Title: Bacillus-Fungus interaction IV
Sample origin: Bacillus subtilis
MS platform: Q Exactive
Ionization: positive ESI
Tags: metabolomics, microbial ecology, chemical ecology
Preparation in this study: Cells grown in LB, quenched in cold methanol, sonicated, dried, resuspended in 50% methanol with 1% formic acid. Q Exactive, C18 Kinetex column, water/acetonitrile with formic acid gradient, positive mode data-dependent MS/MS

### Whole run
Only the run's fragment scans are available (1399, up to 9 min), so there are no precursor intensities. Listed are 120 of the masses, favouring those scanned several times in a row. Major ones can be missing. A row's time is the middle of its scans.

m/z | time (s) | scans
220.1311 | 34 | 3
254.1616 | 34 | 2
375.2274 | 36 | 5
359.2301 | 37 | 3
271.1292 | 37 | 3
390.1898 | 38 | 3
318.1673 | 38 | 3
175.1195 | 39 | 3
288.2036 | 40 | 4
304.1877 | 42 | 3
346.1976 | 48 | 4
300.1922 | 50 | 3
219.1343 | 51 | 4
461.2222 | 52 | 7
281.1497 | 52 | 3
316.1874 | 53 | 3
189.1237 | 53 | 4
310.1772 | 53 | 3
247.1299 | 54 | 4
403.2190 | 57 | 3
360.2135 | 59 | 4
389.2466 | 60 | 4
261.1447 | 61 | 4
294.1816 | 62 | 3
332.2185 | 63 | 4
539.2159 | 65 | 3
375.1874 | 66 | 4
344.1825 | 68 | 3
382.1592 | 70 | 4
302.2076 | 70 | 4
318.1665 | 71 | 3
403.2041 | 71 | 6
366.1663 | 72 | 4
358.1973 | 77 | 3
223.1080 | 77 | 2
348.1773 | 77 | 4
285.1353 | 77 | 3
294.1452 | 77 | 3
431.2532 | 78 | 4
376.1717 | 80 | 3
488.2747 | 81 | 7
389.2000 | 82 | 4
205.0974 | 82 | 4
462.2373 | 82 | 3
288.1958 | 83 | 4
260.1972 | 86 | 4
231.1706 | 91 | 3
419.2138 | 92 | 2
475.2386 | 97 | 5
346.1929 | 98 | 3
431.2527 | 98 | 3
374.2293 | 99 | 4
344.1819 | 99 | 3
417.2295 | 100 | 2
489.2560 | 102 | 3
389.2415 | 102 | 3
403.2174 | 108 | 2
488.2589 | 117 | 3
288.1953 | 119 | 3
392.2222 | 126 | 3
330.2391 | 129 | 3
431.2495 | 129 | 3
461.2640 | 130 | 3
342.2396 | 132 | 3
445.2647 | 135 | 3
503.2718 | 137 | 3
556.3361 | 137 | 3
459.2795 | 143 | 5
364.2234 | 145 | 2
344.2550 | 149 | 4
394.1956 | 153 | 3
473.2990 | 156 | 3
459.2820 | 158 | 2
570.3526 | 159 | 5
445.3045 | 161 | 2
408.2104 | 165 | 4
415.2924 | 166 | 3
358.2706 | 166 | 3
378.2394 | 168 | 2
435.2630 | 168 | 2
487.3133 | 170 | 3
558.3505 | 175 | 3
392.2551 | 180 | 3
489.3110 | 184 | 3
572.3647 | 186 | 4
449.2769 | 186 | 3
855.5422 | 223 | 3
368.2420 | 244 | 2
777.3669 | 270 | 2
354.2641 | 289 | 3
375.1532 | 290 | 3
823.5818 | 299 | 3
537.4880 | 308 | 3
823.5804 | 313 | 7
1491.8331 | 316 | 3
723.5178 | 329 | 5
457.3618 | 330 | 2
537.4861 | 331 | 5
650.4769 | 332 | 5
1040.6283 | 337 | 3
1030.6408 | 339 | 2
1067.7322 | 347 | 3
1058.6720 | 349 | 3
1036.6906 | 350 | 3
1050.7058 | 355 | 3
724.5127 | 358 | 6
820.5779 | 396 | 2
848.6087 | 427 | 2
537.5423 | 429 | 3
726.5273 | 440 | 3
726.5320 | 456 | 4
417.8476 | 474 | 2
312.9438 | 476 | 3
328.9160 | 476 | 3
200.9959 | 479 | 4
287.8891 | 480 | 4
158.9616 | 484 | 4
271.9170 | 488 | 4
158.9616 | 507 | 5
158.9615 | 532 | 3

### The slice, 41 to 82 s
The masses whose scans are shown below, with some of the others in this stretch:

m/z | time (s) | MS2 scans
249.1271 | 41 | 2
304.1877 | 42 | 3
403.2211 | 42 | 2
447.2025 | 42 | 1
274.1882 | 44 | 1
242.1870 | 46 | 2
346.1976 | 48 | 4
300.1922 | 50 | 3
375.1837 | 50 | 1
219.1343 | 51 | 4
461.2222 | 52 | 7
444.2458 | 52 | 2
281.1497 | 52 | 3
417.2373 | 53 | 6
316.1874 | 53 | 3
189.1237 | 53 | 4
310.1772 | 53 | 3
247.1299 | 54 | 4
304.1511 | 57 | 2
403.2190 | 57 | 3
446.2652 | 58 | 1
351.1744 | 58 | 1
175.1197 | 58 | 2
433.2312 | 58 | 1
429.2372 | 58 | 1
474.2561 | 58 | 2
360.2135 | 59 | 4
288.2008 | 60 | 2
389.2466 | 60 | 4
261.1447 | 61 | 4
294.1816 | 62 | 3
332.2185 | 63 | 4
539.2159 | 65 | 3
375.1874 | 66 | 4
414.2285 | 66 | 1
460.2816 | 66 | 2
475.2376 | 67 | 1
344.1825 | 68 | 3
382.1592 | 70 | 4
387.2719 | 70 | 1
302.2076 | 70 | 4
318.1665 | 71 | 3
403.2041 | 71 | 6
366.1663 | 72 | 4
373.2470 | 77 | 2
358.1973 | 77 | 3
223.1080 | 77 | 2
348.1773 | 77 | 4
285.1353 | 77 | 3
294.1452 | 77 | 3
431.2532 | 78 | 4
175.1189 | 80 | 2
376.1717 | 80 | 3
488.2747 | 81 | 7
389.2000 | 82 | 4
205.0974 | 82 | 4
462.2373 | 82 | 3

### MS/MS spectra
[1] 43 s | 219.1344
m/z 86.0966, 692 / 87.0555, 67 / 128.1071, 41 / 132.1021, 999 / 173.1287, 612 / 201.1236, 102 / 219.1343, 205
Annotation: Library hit: Serylleucine; C9H18N2O4; [M+H]+; CC(C)CC(NC(=O)C(N)CO)C(=O)O. Isomers are not excluded.
Annotated peaks:
  86.0966 C5H12N+
  87.0555 C3H7N2O+
  132.1021 C6H14NO2+
  173.1287 C8H17N2O2+
  201.1236 C9H17N2O3+
  219.1343 C9H19N2O4+ precursor

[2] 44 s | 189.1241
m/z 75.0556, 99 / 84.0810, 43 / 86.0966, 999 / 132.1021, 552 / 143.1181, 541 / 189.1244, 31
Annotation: Likely formula C8H16N2O3 ([M+H]+, ion C8H17N2O3+). Confidence 0.98.
Annotated peaks:
  75.0556 C2H7N2O+
  84.0810 C5H10N+
  86.0966 C5H12N+
  132.1021 C6H14NO2+
  143.1181 C7H15N2O+
  189.1244 C8H17N2O3+ precursor
Chance of each structure for C8H16N2O3 [M+H]+:
  16% Gly-Ile, CCC(C)C(NC(=O)CN)C(=O)O
  12% Gly-Leu, CC(C)CC(NC(=O)CN)C(=O)O
  72% something else

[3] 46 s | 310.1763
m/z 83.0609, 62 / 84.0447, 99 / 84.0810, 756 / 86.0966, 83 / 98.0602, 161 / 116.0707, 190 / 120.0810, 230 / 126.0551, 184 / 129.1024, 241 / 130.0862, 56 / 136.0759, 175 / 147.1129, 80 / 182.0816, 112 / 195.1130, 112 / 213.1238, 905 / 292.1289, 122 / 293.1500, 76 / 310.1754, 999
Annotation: Likely formula C15H23N3O4 ([M+H]+, ion C15H24N3O4+). Confidence 0.98.
Annotated peaks:
  83.0609 C4H7N2+
  84.0447 C4H6NO+
  84.0810 C5H10N+
  86.0966 C5H12N+
  98.0602 C5H8NO+
  116.0707 C5H10NO2+
  120.0810 C8H10N+
  126.0551 C6H8NO2+
  129.1024 C6H13N2O+
  130.0862 C6H12NO2+
  136.0759 C8H10NO+
  147.1129 C6H15N2O2+
  182.0816 C9H12NO3+
  195.1130 C10H15N2O2+
  213.1238 C10H17N2O3+
  293.1500 C15H21N2O4+
  310.1754 C15H24N3O4+ precursor
Chance of each structure for C15H23N3O4 [M+H]+:
  48% Pro-Pro-Pro, O=C(O)C1CCCN1C(=O)C1CCCN1C(=O)C1CCCN1
  3% H-Lys-Tyr-OH, NCCCCC(N)C(=O)NC(Cc1ccc(O)cc1)C(=O)O
  49% something else

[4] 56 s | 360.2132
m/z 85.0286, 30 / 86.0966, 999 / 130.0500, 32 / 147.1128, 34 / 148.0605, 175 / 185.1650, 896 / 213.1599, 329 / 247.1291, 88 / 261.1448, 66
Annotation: Likely formula C16H29N3O6 ([M+H]+, ion C16H30N3O6+). Confidence 1.00.
Annotated peaks:
  86.0966 C5H12N+
  148.0605 C5H10NO4+
  185.1650 C10H21N2O+
  213.1599 C11H21N2O2+
  247.1291 C10H19N2O5+
  261.1448 C11H21N2O5+
Chance of each structure for C16H29N3O6 [M+H]+:
  18% Leu-Val-Glu, CC(C)CC(N)C(=O)NC(C(=O)NC(CCC(=O)O)C(=O)O)C(C)C
  9% Ile-Val-Glu, CCC(C)C(N)C(=O)NC(C(=O)NC(CCC(=O)O)C(=O)O)C(C)C
  4% Val-Leu-Glu, CC(C)CC(NC(=O)C(N)C(C)C)C(=O)NC(CCC(=O)O)C(=O)O
  69% something else

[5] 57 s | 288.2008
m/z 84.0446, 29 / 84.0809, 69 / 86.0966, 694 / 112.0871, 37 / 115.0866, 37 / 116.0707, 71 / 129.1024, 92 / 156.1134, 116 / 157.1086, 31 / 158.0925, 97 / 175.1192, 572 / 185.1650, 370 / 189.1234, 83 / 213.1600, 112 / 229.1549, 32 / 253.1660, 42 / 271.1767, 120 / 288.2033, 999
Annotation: Likely formula C12H25N5O3 ([M+H]+, ion C12H26N5O3+). Confidence 0.79.
Annotated peaks:
  84.0446 C4H6NO+
  84.0809 C5H10N+
  86.0966 C5H12N+
  112.0871 C5H10N3+
  115.0866 C5H11N2O+
  116.0707 C5H10NO2+
  129.1024 C6H13N2O+
  156.1134 C7H14N3O+
  157.1086 C6H13N4O+
  158.0925 C6H12N3O2+
  175.1192 C6H15N4O2+
  185.1650 C10H21N2O+
  189.1234 C8H17N2O3+
  213.1600 C11H21N2O2+
  229.1549 C11H21N2O3+
  253.1660 C12H21N4O2+
  271.1767 C12H23N4O3+
  288.2033 C12H26N5O3+ precursor
Chance of each structure for C12H25N5O3 [M+H]+:
  18% LR dipeptide, CC(C)CC(N)C(=O)NC(CCCN=C(N)N)C(=O)O
  3% isoleucylarginine, CCC(C)C(N)C(=O)NC(CCCN=C(N)N)C(=O)O
  79% something else

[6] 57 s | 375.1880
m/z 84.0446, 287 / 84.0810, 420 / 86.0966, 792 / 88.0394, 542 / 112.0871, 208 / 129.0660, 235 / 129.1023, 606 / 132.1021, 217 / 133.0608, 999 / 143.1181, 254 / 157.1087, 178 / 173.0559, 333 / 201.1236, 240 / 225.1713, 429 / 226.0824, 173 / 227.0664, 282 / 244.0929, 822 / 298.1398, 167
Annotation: [M+H]+ of C15H26N4O7; a weak lead is Asp-Gln-Ile, CCC(C)C(NC(=O)C(CCC(N)=O)NC(=O)C(N)CC(=O)O)C(=O)O or something close to it. Confidence 0.51.
Annotated peaks:
  84.0446 C4H6NO+
  84.0810 C5H10N+
  86.0966 C5H12N+
  88.0394 C3H6NO2+
  112.0871 C5H10N3+
  129.0660 C5H9N2O2+
  129.1023 C6H13N2O+
  132.1021 C6H14NO2+
  133.0608 C4H9N2O3+
  143.1181 C7H15N2O+
  157.1087 C6H13N4O+
  173.0559 C6H9N2O4+
  201.1236 C9H17N2O3+
  225.1713 C11H21N4O+
  226.0824 C9H12N3O4+
  227.0664 C9H11N2O5+
  244.0929 C9H14N3O5+
  298.1398 C13H20N3O5+

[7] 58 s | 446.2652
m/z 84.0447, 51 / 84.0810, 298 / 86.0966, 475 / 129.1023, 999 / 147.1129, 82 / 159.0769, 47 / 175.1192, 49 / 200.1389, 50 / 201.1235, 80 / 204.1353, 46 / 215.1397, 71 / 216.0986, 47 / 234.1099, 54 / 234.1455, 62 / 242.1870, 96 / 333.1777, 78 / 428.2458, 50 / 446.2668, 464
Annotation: Fragments with one fitting formula: 147.1129 C6H15N2O2+, 129.1023 C6H13N2O+, 86.0966 C5H12N+, 84.0810 C5H10N+, 84.0447 C4H6NO+. Candidate ion formulas, none certain: C24H36N3O5+, score 0.34.

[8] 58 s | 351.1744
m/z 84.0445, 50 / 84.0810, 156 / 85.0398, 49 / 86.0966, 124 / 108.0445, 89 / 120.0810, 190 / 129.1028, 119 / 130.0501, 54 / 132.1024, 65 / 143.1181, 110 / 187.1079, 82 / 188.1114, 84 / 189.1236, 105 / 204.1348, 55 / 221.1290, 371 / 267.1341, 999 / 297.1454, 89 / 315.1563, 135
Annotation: Likely formula C14H26N2O8 ([M+H]+, ion C14H27N2O8+). Confidence 0.95. Likely class: Carboxylic acids and derivatives.
Annotated peaks:
  84.0445 C4H6NO+
  84.0810 C5H10N+
  85.0398 C3H5N2O+
  86.0966 C5H12N+
  108.0445 C6H6NO+
  120.0810 C8H10N+
  129.1028 C6H13N2O+
  130.0501 C5H8NO3+
  132.1024 C6H14NO2+
  143.1181 C7H15N2O+
  187.1079 C8H15N2O3+
  189.1236 C8H17N2O3+
  221.1290 C12H17N2O2+
  267.1341 C13H19N2O4+
  297.1454 C14H21N2O5+
  315.1563 C14H23N2O6+

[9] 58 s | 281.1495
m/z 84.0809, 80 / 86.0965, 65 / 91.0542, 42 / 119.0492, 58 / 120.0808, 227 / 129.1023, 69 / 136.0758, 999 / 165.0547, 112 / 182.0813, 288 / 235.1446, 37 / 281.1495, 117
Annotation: Likely formula C14H20N2O4 ([M+H]+, ion C14H21N2O4+). Confidence 0.99.
Annotated peaks:
  84.0809 C5H10N+
  86.0965 C5H12N+
  91.0542 C7H7+
  119.0492 C8H7O+
  120.0808 C8H10N+
  129.1023 C6H13N2O+
  136.0758 C8H10NO+
  165.0547 C9H9O3+
  182.0813 C9H12NO3+
  281.1495 C14H21N2O4+ precursor
Chance of each structure for C14H20N2O4 [M+H]+:
  13% Val-Tyr, CC(C)C(N)C(=O)NC(Cc1ccc(O)cc1)C(=O)O
  9% 2-(5-aminopentanoylamino)-3-(4-hydroxyphenyl)propanoic acid, NCCCCC(=O)NC(Cc1ccc(O)cc1)C(=O)O
  6% Tyrosyl-Valine, CC(C)C(NC(=O)C(N)Cc1ccc(O)cc1)C(=O)O
  72% something else

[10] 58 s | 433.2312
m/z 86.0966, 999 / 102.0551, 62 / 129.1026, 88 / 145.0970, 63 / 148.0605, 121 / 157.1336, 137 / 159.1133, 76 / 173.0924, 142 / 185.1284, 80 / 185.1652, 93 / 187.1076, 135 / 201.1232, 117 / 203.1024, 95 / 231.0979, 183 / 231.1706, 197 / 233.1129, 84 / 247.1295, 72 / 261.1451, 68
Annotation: Likely formula C18H32N4O8 ([M+H]+, ion C18H33N4O8+). Confidence 0.97.
Annotated peaks:
  86.0966 C5H12N+
  102.0551 C4H8NO2+
  129.1026 C6H13N2O+
  145.0970 C6H13N2O2+
  148.0605 C5H10NO4+
  157.1336 C8H17N2O+
  159.1133 C7H15N2O2+
  173.0924 C7H13N2O3+
  185.1284 C9H17N2O2+
  185.1652 C10H21N2O+
  187.1076 C8H15N2O3+
  201.1232 C9H17N2O3+
  203.1024 C8H15N2O4+
  231.0979 C9H15N2O5+
  231.1706 C11H23N2O3+
  233.1129 C9H17N2O5+
  247.1295 C10H19N2O5+
  261.1451 C11H21N2O5+

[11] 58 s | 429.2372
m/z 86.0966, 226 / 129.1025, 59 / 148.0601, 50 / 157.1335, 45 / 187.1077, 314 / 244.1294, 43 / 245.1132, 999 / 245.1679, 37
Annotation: Likely formula C19H32N4O7 ([M+H]+, ion C19H33N4O7+). Confidence 0.94.
Annotated peaks:
  86.0966 C5H12N+
  129.1025 C6H13N2O+
  148.0601 C5H10NO4+
  157.1335 C8H17N2O+
  187.1077 C8H15N2O3+
  244.1294 C10H18N3O4+
  245.1132 C10H17N2O5+
Chance of each structure for C19H32N4O7 [M+H]+:
  9% CCC(C)C(NC(=O)C(C)N)C(=O)N1CCCC1C(=O)NC(CCC(=O)O)C(=O)O (in silico)
  4% CC(C)CC(NC(=O)C(C)N)C(=O)N1CCCC1C(=O)NC(CCC(=O)O)C(=O)O (in silico)
  87% something else

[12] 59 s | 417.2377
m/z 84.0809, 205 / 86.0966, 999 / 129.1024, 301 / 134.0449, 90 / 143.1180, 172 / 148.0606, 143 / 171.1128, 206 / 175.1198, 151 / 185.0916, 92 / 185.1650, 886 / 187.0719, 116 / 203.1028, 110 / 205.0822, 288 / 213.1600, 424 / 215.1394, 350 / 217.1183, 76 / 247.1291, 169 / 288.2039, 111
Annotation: Fragments with one fitting formula: 143.1180 C7H15N2O+, 129.1024 C6H13N2O+, 86.0966 C5H12N+, 84.0809 C5H10N+. Candidate ion formulas, none certain: C23H33N2O5+, score 0.39.

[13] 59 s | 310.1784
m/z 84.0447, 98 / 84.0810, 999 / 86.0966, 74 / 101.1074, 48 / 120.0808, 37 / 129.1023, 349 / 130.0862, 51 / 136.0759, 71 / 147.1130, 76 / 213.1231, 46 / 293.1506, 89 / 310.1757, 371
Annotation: [M+H]+ of C15H23N3O4; a weak lead is H-Lys-Tyr-OH, NCCCCC(N)C(=O)NC(Cc1ccc(O)cc1)C(=O)O or something close to it. Confidence 0.52. Likely class: Carboxylic acids and derivatives.
Annotated peaks:
  84.0447 C4H6NO+
  84.0810 C5H10N+
  86.0966 C5H12N+
  101.1074 C5H13N2+
  129.1023 C6H13N2O+
  130.0862 C6H12NO2+
  136.0759 C8H10NO+
  147.1130 C6H15N2O2+
  213.1231 C10H17N2O3+
  293.1506 C15H21N2O4+
  310.1757 C15H24N3O4+ precursor
Chance of each structure for C15H23N3O4 [M+H]+:
  39% H-Lys-Tyr-OH, NCCCCC(N)C(=O)NC(Cc1ccc(O)cc1)C(=O)O
  16% tyrosyllysine, NCCCCC(NC(=O)C(N)Cc1ccc(O)cc1)C(=O)O
  45% something else

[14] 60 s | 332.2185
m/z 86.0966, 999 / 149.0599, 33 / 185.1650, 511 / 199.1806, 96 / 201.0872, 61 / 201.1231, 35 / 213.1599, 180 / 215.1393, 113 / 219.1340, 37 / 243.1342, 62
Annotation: [M+H]+ of C15H29N3O5; a weak lead is Leu-Val-Thr, CC(C)CC(N)C(=O)NC(C(=O)NC(C(=O)O)C(C)O)C(C)C or something close to it. Confidence 0.51. Likely class: Polypeptides.
Annotated peaks:
  86.0966 C5H12N+
  185.1650 C10H21N2O+
  199.1806 C11H23N2O+
  201.0872 C8H13N2O4+
  213.1599 C11H21N2O2+
  215.1393 C10H19N2O3+
  243.1342 C11H19N2O4+
Chance of each structure for C15H29N3O5 [M+H]+:
  9% Leu-Val-Thr, CC(C)CC(N)C(=O)NC(C(=O)NC(C(=O)O)C(C)O)C(C)C
  5% Val-Leu-Thr, CC(C)CC(NC(=O)C(N)C(C)C)C(=O)NC(C(=O)O)C(C)O
  4% Ile-Val-Thr, CCC(C)C(N)C(=O)NC(C(=O)NC(C(=O)O)C(C)O)C(C)C
  82% something else

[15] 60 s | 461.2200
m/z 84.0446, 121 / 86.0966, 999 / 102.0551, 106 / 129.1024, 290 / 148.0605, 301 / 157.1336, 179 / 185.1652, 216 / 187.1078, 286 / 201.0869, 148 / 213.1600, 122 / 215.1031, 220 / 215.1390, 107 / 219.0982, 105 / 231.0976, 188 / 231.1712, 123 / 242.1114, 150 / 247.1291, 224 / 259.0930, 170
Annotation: Fragments with one fitting formula: 129.1024 C6H13N2O+, 102.0551 C4H8NO2+, 86.0966 C5H12N+, 84.0446 C4H6NO+.

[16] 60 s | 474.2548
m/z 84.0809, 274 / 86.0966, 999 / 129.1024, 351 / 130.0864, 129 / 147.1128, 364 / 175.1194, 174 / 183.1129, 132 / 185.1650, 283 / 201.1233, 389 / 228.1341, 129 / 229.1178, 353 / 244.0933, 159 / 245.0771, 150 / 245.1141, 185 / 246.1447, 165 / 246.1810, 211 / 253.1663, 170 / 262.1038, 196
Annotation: Fragments with one fitting formula: 147.1128 C6H15N2O2+, 130.0864 C6H12NO2+, 129.1024 C6H13N2O+, 86.0966 C5H12N+, 84.0809 C5H10N+.

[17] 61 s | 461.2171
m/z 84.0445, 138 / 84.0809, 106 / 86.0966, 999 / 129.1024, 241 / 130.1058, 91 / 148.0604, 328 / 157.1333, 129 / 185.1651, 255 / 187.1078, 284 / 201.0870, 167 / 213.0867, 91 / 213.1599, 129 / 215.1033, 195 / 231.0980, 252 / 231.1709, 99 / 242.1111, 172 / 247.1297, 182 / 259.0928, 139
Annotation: Fragments with one fitting formula: 129.1024 C6H13N2O+, 86.0966 C5H12N+, 84.0809 C5H10N+, 84.0445 C4H6NO+. Candidate ion formulas, none certain: C19H34N4O7P+, score 0.16.

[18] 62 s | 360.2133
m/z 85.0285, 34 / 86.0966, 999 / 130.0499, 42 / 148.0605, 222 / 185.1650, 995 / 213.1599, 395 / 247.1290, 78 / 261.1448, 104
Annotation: Likely formula C16H29N3O6 ([M+H]+, ion C16H30N3O6+). Confidence 1.00. Likely class: Polypeptides.
Annotated peaks:
  86.0966 C5H12N+
  130.0499 C5H8NO3+
  148.0605 C5H10NO4+
  185.1650 C10H21N2O+
  213.1599 C11H21N2O2+
  247.1290 C10H19N2O5+
  261.1448 C11H21N2O5+
Chance of each structure for C16H29N3O6 [M+H]+:
  18% Leu-Val-Glu, CC(C)CC(N)C(=O)NC(C(=O)NC(CCC(=O)O)C(=O)O)C(C)C
  9% Ile-Val-Glu, CCC(C)C(N)C(=O)NC(C(=O)NC(CCC(=O)O)C(=O)O)C(C)C
  4% Val-Leu-Glu, CC(C)CC(NC(=O)C(N)C(C)C)C(=O)NC(CCC(=O)O)C(=O)O
  69% something else

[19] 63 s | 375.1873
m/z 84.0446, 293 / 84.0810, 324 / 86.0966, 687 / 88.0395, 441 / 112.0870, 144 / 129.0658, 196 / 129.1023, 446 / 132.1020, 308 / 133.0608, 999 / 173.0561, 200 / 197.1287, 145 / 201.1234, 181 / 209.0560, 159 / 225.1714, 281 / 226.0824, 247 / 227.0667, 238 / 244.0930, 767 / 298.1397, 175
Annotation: [M+H]+ of C15H26N4O7; a weak lead is Asp-Gln-Ile, CCC(C)C(NC(=O)C(CCC(N)=O)NC(=O)C(N)CC(=O)O)C(=O)O or something close to it. Confidence 0.51.
Annotated peaks:
  84.0446 C4H6NO+
  84.0810 C5H10N+
  86.0966 C5H12N+
  88.0395 C3H6NO2+
  112.0870 C5H10N3+
  129.0658 C5H9N2O2+
  129.1023 C6H13N2O+
  132.1020 C6H14NO2+
  133.0608 C4H9N2O3+
  173.0561 C6H9N2O4+
  197.1287 C10H17N2O2+
  201.1234 C9H17N2O3+
  225.1714 C11H21N4O+
  226.0824 C9H12N3O4+
  227.0667 C9H11N2O5+
  244.0930 C9H14N3O5+
  298.1397 C13H20N3O5+

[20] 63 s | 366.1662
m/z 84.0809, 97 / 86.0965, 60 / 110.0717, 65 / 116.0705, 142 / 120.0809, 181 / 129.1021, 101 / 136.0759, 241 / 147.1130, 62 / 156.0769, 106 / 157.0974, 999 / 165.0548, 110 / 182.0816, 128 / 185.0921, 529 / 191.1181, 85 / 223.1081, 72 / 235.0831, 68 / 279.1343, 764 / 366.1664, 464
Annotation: [M+H]+ of C17H23N3O6; a weak lead is Ser-Pro-Tyr, NC(CO)C(=O)N1CCCC1C(=O)NC(Cc1ccc(O)cc1)C(=O)O or something close to it. Confidence 0.64.
Annotated peaks:
  84.0809 C5H10N+
  86.0965 C5H12N+
  110.0717 C5H8N3+
  116.0705 C5H10NO2+
  120.0809 C8H10N+
  129.1021 C6H13N2O+
  136.0759 C8H10NO+
  147.1130 C6H15N2O2+
  156.0769 C6H10N3O2+
  157.0974 C7H13N2O2+
  165.0548 C9H9O3+
  182.0816 C9H12NO3+
  185.0921 C8H13N2O3+
  191.1181 C11H15N2O+
  223.1081 C11H15N2O3+
  279.1343 C14H19N2O4+
  366.1664 C17H24N3O6+ precursor

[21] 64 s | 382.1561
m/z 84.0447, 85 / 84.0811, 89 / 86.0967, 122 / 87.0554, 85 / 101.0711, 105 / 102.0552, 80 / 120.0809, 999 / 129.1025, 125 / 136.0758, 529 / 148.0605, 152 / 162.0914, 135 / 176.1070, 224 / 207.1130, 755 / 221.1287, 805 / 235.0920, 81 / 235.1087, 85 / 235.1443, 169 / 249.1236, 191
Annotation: Fragments with one fitting formula: 136.0758 C8H10NO+, 129.1025 C6H13N2O+, 120.0809 C8H10N+, 102.0552 C4H8NO2+, 101.0711 C4H9N2O+, 87.0554 C3H7N2O+, 86.0967 C5H12N+, 84.0811 C5H10N+, 84.0447 C4H6NO+.

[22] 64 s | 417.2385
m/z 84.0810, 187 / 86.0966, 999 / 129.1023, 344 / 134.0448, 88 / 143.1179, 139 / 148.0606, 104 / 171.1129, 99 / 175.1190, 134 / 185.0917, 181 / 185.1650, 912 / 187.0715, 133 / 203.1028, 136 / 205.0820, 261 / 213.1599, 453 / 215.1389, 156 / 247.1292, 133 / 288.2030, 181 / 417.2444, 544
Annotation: Candidate ion formulas, none certain: C23H33N2O5+, score 0.77. The first would be C23H32N2O5 as [M+H]+. Assuming C23H33N2O5+: fragments: 247.1292 C10H19N2O5+, 215.1389 C10H19N2O3+, 213.1599 C11H21N2O2+, 205.0820 C7H13N2O5+, 203.1028 C8H15N2O4+, 187.0715 C7H11N2O4+, 185.1650 C10H21N2O+, 185.0917 C8H13N2O3+, 171.1129 C8H15N2O2+, 148.0606 C5H10NO4+, 143.1179 C7H15N2O+, 134.0448 C4H8NO4+, 129.1023 C6H13N2O+, 86.0966 C5H12N+, 84.0810 C5H10N+.

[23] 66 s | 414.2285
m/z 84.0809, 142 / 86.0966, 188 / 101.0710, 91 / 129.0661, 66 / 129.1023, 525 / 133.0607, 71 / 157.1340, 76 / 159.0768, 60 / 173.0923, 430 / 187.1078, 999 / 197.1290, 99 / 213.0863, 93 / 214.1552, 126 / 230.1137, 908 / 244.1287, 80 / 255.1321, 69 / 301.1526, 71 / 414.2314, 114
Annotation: Fragments with one fitting formula: 173.0923 C7H13N2O3+, 159.0768 C6H11N2O3+, 157.1340 C8H17N2O+, 129.1023 C6H13N2O+, 129.0661 C5H9N2O2+, 101.0710 C4H9N2O+, 86.0966 C5H12N+, 84.0809 C5H10N+.

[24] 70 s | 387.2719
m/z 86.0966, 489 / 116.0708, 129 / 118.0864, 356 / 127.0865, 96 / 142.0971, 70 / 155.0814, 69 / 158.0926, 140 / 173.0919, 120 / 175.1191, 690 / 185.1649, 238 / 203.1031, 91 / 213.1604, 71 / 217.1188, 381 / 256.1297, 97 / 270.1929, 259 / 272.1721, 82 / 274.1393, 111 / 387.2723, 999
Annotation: [M+H]+ of C17H34N6O4; a weak lead is VIR, CCC(C)C(NC(=O)C(N)C(C)C)C(=O)NC(CCCN=C(N)N)C(=O)O or something close to it. Confidence 0.51.
Annotated peaks:
  86.0966 C5H12N+
  116.0708 C5H10NO2+
  118.0864 C5H12NO2+
  127.0865 C6H11N2O+
  142.0971 C6H12N3O+
  155.0814 C7H11N2O2+
  158.0926 C6H12N3O2+
  173.0919 C7H13N2O3+
  175.1191 C6H15N4O2+
  185.1649 C10H21N2O+
  203.1031 C8H15N2O4+
  213.1604 C11H21N2O2+
  217.1188 C9H17N2O4+
  256.1297 C11H18N3O4+
  270.1929 C12H24N5O2+
  272.1721 C11H22N5O3+
  274.1393 C9H18N6O4+•
  387.2723 C17H35N6O4+ precursor

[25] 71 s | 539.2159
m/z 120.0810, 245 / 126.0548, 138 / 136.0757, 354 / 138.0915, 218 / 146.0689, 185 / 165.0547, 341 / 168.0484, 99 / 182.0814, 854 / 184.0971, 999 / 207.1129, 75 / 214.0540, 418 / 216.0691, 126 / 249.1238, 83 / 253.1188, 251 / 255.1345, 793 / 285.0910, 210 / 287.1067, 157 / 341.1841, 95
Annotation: Fragments with one fitting formula: 138.0915 C8H12NO+, 120.0810 C8H10N+.

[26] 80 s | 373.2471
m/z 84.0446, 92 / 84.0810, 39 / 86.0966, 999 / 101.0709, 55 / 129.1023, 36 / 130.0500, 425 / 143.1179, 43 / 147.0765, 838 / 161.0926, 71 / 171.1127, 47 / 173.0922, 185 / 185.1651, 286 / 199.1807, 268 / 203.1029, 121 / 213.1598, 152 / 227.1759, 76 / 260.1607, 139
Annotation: Likely formula C17H32N4O5 ([M+H]+, ion C17H33N4O5+). Confidence 0.99.
Annotated peaks:
  84.0446 C4H6NO+
  86.0966 C5H12N+
  101.0709 C4H9N2O+
  130.0500 C5H8NO3+
  143.1179 C7H15N2O+
  147.0765 C5H11N2O3+
  161.0926 C6H13N2O3+
  171.1127 C8H15N2O2+
  173.0922 C7H13N2O3+
  185.1651 C10H21N2O+
  199.1807 C11H23N2O+
  203.1029 C8H15N2O4+
  213.1598 C11H21N2O2+
  227.1759 C12H23N2O2+
  260.1607 C11H22N3O4+

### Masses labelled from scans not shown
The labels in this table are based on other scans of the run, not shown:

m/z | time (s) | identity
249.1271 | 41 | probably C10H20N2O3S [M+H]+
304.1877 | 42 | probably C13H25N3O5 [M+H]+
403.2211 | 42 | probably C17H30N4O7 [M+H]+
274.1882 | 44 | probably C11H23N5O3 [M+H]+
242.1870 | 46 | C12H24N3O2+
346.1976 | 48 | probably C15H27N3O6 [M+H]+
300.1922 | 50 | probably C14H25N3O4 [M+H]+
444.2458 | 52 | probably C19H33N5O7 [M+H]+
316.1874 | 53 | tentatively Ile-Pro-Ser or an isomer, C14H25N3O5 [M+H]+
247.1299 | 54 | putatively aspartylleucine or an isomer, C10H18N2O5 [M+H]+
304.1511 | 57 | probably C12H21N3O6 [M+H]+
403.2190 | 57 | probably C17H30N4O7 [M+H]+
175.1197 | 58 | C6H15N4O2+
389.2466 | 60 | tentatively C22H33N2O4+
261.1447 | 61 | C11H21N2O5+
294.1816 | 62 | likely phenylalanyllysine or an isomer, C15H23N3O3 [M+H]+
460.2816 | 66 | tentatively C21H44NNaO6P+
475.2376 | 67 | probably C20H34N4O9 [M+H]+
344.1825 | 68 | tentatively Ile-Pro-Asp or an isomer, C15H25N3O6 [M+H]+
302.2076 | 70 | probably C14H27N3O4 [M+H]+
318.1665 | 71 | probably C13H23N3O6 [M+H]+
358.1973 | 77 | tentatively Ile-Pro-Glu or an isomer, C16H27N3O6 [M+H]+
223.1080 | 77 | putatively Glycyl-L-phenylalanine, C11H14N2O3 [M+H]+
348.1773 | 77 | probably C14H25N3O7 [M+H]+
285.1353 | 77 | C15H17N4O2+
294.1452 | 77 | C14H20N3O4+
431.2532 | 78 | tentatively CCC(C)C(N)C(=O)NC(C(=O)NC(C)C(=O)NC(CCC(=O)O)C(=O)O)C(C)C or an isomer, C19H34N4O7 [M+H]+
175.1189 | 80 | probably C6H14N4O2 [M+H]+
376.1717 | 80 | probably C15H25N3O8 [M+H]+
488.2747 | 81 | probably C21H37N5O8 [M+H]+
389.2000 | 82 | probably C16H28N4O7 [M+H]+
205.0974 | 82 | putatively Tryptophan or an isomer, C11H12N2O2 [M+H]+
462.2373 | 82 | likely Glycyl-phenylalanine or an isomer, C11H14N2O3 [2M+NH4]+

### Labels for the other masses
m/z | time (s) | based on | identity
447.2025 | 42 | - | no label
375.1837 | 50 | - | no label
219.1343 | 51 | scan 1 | putatively Serylleucine or an isomer, C9H18N2O4 [M+H]+
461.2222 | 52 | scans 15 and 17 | no label
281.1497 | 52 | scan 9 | probably C14H20N2O4 [M+H]+
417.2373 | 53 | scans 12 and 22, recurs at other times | no label (perhaps background, or a peak's tail)
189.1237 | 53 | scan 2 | probably C8H16N2O3 [M+H]+
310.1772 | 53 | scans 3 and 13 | tentatively H-Lys-Tyr-OH or an isomer, C15H23N3O4 [M+H]+
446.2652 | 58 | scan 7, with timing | probably [M+NH4]+ of the molecule that gives 429.2372 (C19H32N4O7)
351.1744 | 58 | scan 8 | probably C14H26N2O8 [M+H]+
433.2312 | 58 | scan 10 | probably C18H32N4O8 [M+H]+
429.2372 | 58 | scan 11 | probably C19H32N4O7 [M+H]+
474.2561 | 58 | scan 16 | no label
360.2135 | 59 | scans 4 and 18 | probably C16H29N3O6 [M+H]+
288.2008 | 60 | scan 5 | probably C12H25N5O3 [M+H]+
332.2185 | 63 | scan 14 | tentatively Leu-Val-Thr or an isomer, C15H29N3O5 [M+H]+
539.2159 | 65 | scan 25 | no label
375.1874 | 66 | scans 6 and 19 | tentatively Asp-Gln-Ile or an isomer, C15H26N4O7 [M+H]+
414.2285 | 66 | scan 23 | no label
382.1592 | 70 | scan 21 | no label
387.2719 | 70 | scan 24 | tentatively VIR or an isomer, C17H34N6O4 [M+H]+
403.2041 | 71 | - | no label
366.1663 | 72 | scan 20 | tentatively Ser-Pro-Tyr or an isomer, C17H23N3O6 [M+H]+
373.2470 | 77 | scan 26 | probably C17H32N4O5 [M+H]+

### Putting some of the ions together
- At 58 s, 2 masses probably come from one molecule, C19H32N4O7: 429.2372 [M+H]+ and 446.2652 [M+NH4]+.